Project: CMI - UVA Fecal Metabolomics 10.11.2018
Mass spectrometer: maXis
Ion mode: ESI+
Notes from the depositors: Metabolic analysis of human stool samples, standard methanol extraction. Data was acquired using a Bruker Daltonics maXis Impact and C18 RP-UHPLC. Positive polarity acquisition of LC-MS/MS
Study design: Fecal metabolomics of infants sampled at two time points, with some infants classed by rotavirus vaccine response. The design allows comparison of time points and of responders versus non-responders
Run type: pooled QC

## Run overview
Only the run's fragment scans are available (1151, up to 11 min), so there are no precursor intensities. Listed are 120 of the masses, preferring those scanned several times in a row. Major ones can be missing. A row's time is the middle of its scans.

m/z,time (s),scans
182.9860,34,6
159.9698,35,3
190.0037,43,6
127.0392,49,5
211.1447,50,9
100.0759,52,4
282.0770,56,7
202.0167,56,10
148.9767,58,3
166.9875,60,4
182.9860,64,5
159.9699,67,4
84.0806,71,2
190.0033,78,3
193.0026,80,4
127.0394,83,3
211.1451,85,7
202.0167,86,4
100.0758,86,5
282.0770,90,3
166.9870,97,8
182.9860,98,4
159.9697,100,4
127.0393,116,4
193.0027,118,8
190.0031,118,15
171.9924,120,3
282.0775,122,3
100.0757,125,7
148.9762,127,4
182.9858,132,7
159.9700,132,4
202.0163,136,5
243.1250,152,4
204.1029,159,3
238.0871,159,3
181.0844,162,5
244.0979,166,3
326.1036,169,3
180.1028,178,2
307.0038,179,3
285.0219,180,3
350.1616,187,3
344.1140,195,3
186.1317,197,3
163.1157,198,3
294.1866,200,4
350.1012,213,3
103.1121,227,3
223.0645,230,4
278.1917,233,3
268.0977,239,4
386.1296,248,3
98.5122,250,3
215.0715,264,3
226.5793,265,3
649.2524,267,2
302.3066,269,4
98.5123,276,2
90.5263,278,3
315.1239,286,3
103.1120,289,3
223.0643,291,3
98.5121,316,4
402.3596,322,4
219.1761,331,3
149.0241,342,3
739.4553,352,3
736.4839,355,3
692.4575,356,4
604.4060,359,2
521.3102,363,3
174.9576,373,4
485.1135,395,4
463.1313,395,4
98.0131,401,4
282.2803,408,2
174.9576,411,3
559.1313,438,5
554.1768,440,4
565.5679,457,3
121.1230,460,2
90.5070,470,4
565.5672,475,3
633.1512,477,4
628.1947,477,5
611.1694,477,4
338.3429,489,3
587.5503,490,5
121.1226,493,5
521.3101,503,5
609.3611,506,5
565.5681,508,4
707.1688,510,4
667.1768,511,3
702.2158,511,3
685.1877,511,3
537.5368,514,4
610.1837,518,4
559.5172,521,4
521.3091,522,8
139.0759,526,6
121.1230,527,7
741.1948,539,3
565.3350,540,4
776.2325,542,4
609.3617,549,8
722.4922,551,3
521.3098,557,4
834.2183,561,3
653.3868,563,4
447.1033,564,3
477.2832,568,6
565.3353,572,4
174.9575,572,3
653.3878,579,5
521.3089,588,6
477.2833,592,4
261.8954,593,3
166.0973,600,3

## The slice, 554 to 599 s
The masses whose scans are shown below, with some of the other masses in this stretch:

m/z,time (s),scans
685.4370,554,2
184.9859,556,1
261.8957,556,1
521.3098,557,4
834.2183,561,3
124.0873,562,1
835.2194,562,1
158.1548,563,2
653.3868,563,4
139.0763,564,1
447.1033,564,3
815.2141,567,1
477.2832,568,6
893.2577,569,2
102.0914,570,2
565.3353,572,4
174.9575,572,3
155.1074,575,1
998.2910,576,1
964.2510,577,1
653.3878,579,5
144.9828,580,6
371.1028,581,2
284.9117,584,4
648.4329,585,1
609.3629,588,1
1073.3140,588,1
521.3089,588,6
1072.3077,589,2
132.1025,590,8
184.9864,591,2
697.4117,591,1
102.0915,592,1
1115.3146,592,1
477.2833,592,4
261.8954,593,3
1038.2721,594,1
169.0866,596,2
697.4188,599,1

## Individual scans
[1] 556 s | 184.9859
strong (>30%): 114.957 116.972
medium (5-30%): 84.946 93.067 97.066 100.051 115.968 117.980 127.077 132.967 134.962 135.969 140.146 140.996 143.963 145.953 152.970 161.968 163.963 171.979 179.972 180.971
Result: Tentative formulas, best first: C5H2ClN4O2+ 0.18. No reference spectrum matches.

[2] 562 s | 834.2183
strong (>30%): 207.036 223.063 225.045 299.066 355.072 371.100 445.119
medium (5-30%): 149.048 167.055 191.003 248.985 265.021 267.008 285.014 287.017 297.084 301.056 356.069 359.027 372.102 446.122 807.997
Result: Reads as siloxane background ion. This scan alone may not settle the call. Estimated probability 0.93.

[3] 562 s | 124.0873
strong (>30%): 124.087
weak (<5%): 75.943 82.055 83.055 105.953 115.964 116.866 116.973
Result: Composition C6H10N3+; not identified further. This scan alone may not settle the call.

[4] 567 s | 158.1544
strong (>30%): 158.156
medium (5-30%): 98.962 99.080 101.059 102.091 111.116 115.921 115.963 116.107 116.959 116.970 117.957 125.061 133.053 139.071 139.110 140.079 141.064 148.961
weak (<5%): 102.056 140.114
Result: Ion formula probably C9H20NO+.

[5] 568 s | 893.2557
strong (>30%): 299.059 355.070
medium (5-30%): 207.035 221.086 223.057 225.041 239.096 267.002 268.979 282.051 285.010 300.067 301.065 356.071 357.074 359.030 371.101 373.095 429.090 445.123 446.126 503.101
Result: Reads as siloxane background ion. This scan alone may not settle the call. Estimated probability 0.93.

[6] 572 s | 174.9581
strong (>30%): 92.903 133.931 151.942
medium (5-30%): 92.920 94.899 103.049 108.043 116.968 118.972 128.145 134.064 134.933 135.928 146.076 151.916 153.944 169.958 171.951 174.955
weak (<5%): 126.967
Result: Reads as inorganic or metal-containing ion. This scan alone may not settle the call. Estimated probability 0.78.

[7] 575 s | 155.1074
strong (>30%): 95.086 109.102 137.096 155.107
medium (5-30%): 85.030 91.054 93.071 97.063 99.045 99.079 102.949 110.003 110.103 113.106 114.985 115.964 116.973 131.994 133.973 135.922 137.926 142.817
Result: Composition C9H15O2+; not identified further. Estimated probability 0.99.
Peak assignments:
91.054 C7H7+
93.071 C7H9+
95.086 C7H11+
99.045 C5H7O2+
99.079 C6H11O+
109.102 C8H13+
137.096 C9H13O+
155.107 C9H15O2+ (precursor)

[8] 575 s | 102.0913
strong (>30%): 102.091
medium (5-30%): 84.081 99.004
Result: Ion formula probably C5H12NO+. May be an in-source fragment.

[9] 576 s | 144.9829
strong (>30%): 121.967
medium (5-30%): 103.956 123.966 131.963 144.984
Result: Reads as inorganic or metal-containing ion. Estimated probability 0.80.

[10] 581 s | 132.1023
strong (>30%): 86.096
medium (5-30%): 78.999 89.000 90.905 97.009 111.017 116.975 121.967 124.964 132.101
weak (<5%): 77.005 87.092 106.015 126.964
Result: Likely formula C6H13NO2 ([M+H]+, ion C6H14NO2+). Estimated probability 0.93. Likely class: Carboxylic acids and derivatives. This scan alone may not settle the call.
Peak assignments:
86.096 C5H12N+
132.101 C6H14NO2+ (precursor)
Structure candidates for C6H13NO2 [M+H]+, most likely first:
0.48 Leucine, CC(C)CC(N)C(=O)O
0.06 Isoleucine, CCC(C)C(N)C(=O)O
0.46 not listed

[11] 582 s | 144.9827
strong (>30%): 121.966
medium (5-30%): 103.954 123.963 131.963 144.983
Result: Reads as inorganic or metal-containing ion. Estimated probability 0.80.

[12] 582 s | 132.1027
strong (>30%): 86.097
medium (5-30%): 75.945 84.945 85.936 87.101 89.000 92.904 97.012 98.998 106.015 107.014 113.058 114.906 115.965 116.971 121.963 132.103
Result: Likely formula C6H13NO2 ([M+H]+, ion C6H14NO2+). Estimated probability 0.83. Likely class: Carboxylic acids and derivatives.
Peak assignments:
86.097 C5H12N+
132.103 C6H14NO2+ (precursor)
Structure candidates for C6H13NO2 [M+H]+, most likely first:
0.17 Leucine, CC(C)CC(N)C(=O)O
0.04 Isoleucine, CCC(C)C(N)C(=O)O
0.79 not listed

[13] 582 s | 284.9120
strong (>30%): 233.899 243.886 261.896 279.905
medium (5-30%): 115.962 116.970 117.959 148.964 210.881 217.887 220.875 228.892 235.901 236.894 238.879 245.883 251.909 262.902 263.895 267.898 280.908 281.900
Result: Reads as inorganic or metal-containing ion. This scan alone may not settle the call. Estimated probability 0.78.

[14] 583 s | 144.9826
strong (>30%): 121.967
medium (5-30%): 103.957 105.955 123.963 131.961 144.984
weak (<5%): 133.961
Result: Reads as inorganic or metal-containing ion. Estimated probability 0.80.

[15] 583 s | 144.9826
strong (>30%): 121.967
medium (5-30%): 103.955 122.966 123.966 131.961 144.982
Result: Reads as inorganic or metal-containing ion. Estimated probability 0.80.

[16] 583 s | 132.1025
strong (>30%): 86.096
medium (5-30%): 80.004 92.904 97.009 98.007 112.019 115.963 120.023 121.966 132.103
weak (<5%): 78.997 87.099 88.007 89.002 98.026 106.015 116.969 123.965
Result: Likely formula C6H13NO2 ([M+H]+, ion C6H14NO2+). Estimated probability 0.93. Likely class: Carboxylic acids and derivatives. This scan alone may not settle the call.
Peak assignments:
86.096 C5H12N+
132.103 C6H14NO2+ (precursor)
Structure candidates for C6H13NO2 [M+H]+, most likely first:
0.47 Leucine, CC(C)CC(N)C(=O)O
0.06 Isoleucine, CCC(C)C(N)C(=O)O
0.47 not listed

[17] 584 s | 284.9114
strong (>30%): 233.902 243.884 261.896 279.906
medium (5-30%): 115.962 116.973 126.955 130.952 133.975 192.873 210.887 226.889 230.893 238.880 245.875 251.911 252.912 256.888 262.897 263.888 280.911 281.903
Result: Reads as inorganic or metal-containing ion. This scan alone may not settle the call. Estimated probability 0.78.

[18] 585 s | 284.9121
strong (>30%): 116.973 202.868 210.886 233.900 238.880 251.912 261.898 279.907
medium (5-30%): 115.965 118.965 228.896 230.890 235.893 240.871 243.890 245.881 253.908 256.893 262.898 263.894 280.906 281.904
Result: Reads as inorganic or metal-containing ion. Estimated probability 0.80.

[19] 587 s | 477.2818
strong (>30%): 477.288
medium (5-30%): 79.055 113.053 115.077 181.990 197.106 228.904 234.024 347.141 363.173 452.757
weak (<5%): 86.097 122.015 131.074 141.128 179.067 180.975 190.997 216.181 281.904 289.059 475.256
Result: No formula scored well. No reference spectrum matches.

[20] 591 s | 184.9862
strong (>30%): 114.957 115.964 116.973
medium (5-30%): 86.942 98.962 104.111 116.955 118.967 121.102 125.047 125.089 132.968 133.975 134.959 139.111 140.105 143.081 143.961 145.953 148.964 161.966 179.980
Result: Reads as inorganic or metal-containing ion. This scan alone may not settle the call. Estimated probability 0.78.

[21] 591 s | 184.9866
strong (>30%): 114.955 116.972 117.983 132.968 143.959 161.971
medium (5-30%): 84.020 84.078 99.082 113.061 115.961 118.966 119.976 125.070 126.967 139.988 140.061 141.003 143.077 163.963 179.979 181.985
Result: Reads as inorganic or metal-containing ion. Estimated probability 0.80.

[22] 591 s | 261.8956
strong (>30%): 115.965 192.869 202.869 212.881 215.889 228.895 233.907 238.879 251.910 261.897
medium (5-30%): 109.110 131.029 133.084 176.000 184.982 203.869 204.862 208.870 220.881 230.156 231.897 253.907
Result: Ion formula probably C4H2BrNNaO6+. This scan alone may not settle the call. Much of the strong signal is not assigned to this ion.

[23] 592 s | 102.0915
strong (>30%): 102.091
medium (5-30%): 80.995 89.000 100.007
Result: Ion formula probably C5H12NO+.

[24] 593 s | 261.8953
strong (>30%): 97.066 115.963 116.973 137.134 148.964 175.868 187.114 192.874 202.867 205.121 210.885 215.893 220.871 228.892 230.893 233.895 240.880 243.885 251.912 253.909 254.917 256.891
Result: Ion formula probably C4H2BrNNaO6+. This scan alone may not settle the call. Much of the strong signal is not assigned to this ion.

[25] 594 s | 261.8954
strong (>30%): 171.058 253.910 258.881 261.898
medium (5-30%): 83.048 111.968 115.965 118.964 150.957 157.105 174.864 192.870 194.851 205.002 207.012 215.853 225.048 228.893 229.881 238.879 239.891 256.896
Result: Ion formula probably C4H2BrNNaO6+. This scan alone may not settle the call. Much of the strong signal is not assigned to this ion.

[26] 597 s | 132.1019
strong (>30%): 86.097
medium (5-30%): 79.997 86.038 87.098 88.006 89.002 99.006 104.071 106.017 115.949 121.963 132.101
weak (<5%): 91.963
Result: [M+H]+ of C6H13NO2; a weak lead is Leucine, CC(C)CC(N)C(=O)O or something close to it. Estimated probability 0.64. Likely class: Carboxylic acids and derivatives. This scan alone may not settle the call.
Peak assignments:
86.097 C5H12N+
104.071 C4H10NO2+
132.101 C6H14NO2+ (precursor)

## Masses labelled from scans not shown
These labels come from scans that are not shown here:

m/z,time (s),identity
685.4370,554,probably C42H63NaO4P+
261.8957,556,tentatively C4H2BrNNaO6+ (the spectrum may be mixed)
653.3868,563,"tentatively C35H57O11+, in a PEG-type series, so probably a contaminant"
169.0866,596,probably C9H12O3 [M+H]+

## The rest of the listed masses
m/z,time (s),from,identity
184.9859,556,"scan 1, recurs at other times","not assigned (perhaps background, or a peak's tail)"
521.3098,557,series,"probably an ethoxylated polymer, one of a series 44.026 Da apart in neutral mass"
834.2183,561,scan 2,probably a siloxane background ion
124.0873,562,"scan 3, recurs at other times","probably C6H10N3+ (perhaps background, or a peak's tail)"
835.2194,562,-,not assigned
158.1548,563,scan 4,tentatively C9H20NO+
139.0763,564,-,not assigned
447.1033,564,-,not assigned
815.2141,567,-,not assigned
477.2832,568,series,"probably an ethoxylated polymer, one of a series 44.026 Da apart in neutral mass"
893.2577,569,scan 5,probably a siloxane background ion
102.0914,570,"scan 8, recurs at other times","tentatively C5H12NO+ (perhaps background, or a peak's tail)"
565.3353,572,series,"probably an ethoxylated polymer, one of a series 44.026 Da apart in neutral mass"
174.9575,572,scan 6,probably an inorganic or metal-containing ion
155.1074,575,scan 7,C9H15O2+
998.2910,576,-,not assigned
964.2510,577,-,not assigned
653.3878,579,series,"probably an ethoxylated polymer, one of a series 44.026 Da apart in neutral mass"
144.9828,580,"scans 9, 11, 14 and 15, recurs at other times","probably an inorganic or metal-containing ion (perhaps background, or a peak's tail)"
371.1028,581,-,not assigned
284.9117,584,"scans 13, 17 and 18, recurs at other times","probably an inorganic or metal-containing ion (perhaps background, or a peak's tail)"
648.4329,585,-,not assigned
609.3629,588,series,"probably an ethoxylated polymer, one of a series 44.026 Da apart in neutral mass"
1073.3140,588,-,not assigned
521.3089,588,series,"probably an ethoxylated polymer, one of a series 44.026 Da apart in neutral mass"
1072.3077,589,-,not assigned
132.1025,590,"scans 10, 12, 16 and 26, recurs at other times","tentatively Leucine or an isomer, C6H13NO2 [M+H]+ (perhaps background, or a peak's tail)"
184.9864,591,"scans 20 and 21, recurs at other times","probably an inorganic or metal-containing ion (perhaps background, or a peak's tail)"
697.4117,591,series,"probably an ethoxylated polymer, one of a series 44.026 Da apart in neutral mass"
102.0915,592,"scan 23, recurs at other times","tentatively C5H12NO+ (perhaps background, or a peak's tail)"
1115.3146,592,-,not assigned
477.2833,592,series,"probably an ethoxylated polymer, one of a series 44.026 Da apart in neutral mass"
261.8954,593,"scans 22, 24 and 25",tentatively C4H2BrNNaO6+ (the spectrum may be mixed)
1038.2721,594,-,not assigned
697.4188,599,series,"probably an ethoxylated polymer, one of a series 44.026 Da apart in neutral mass"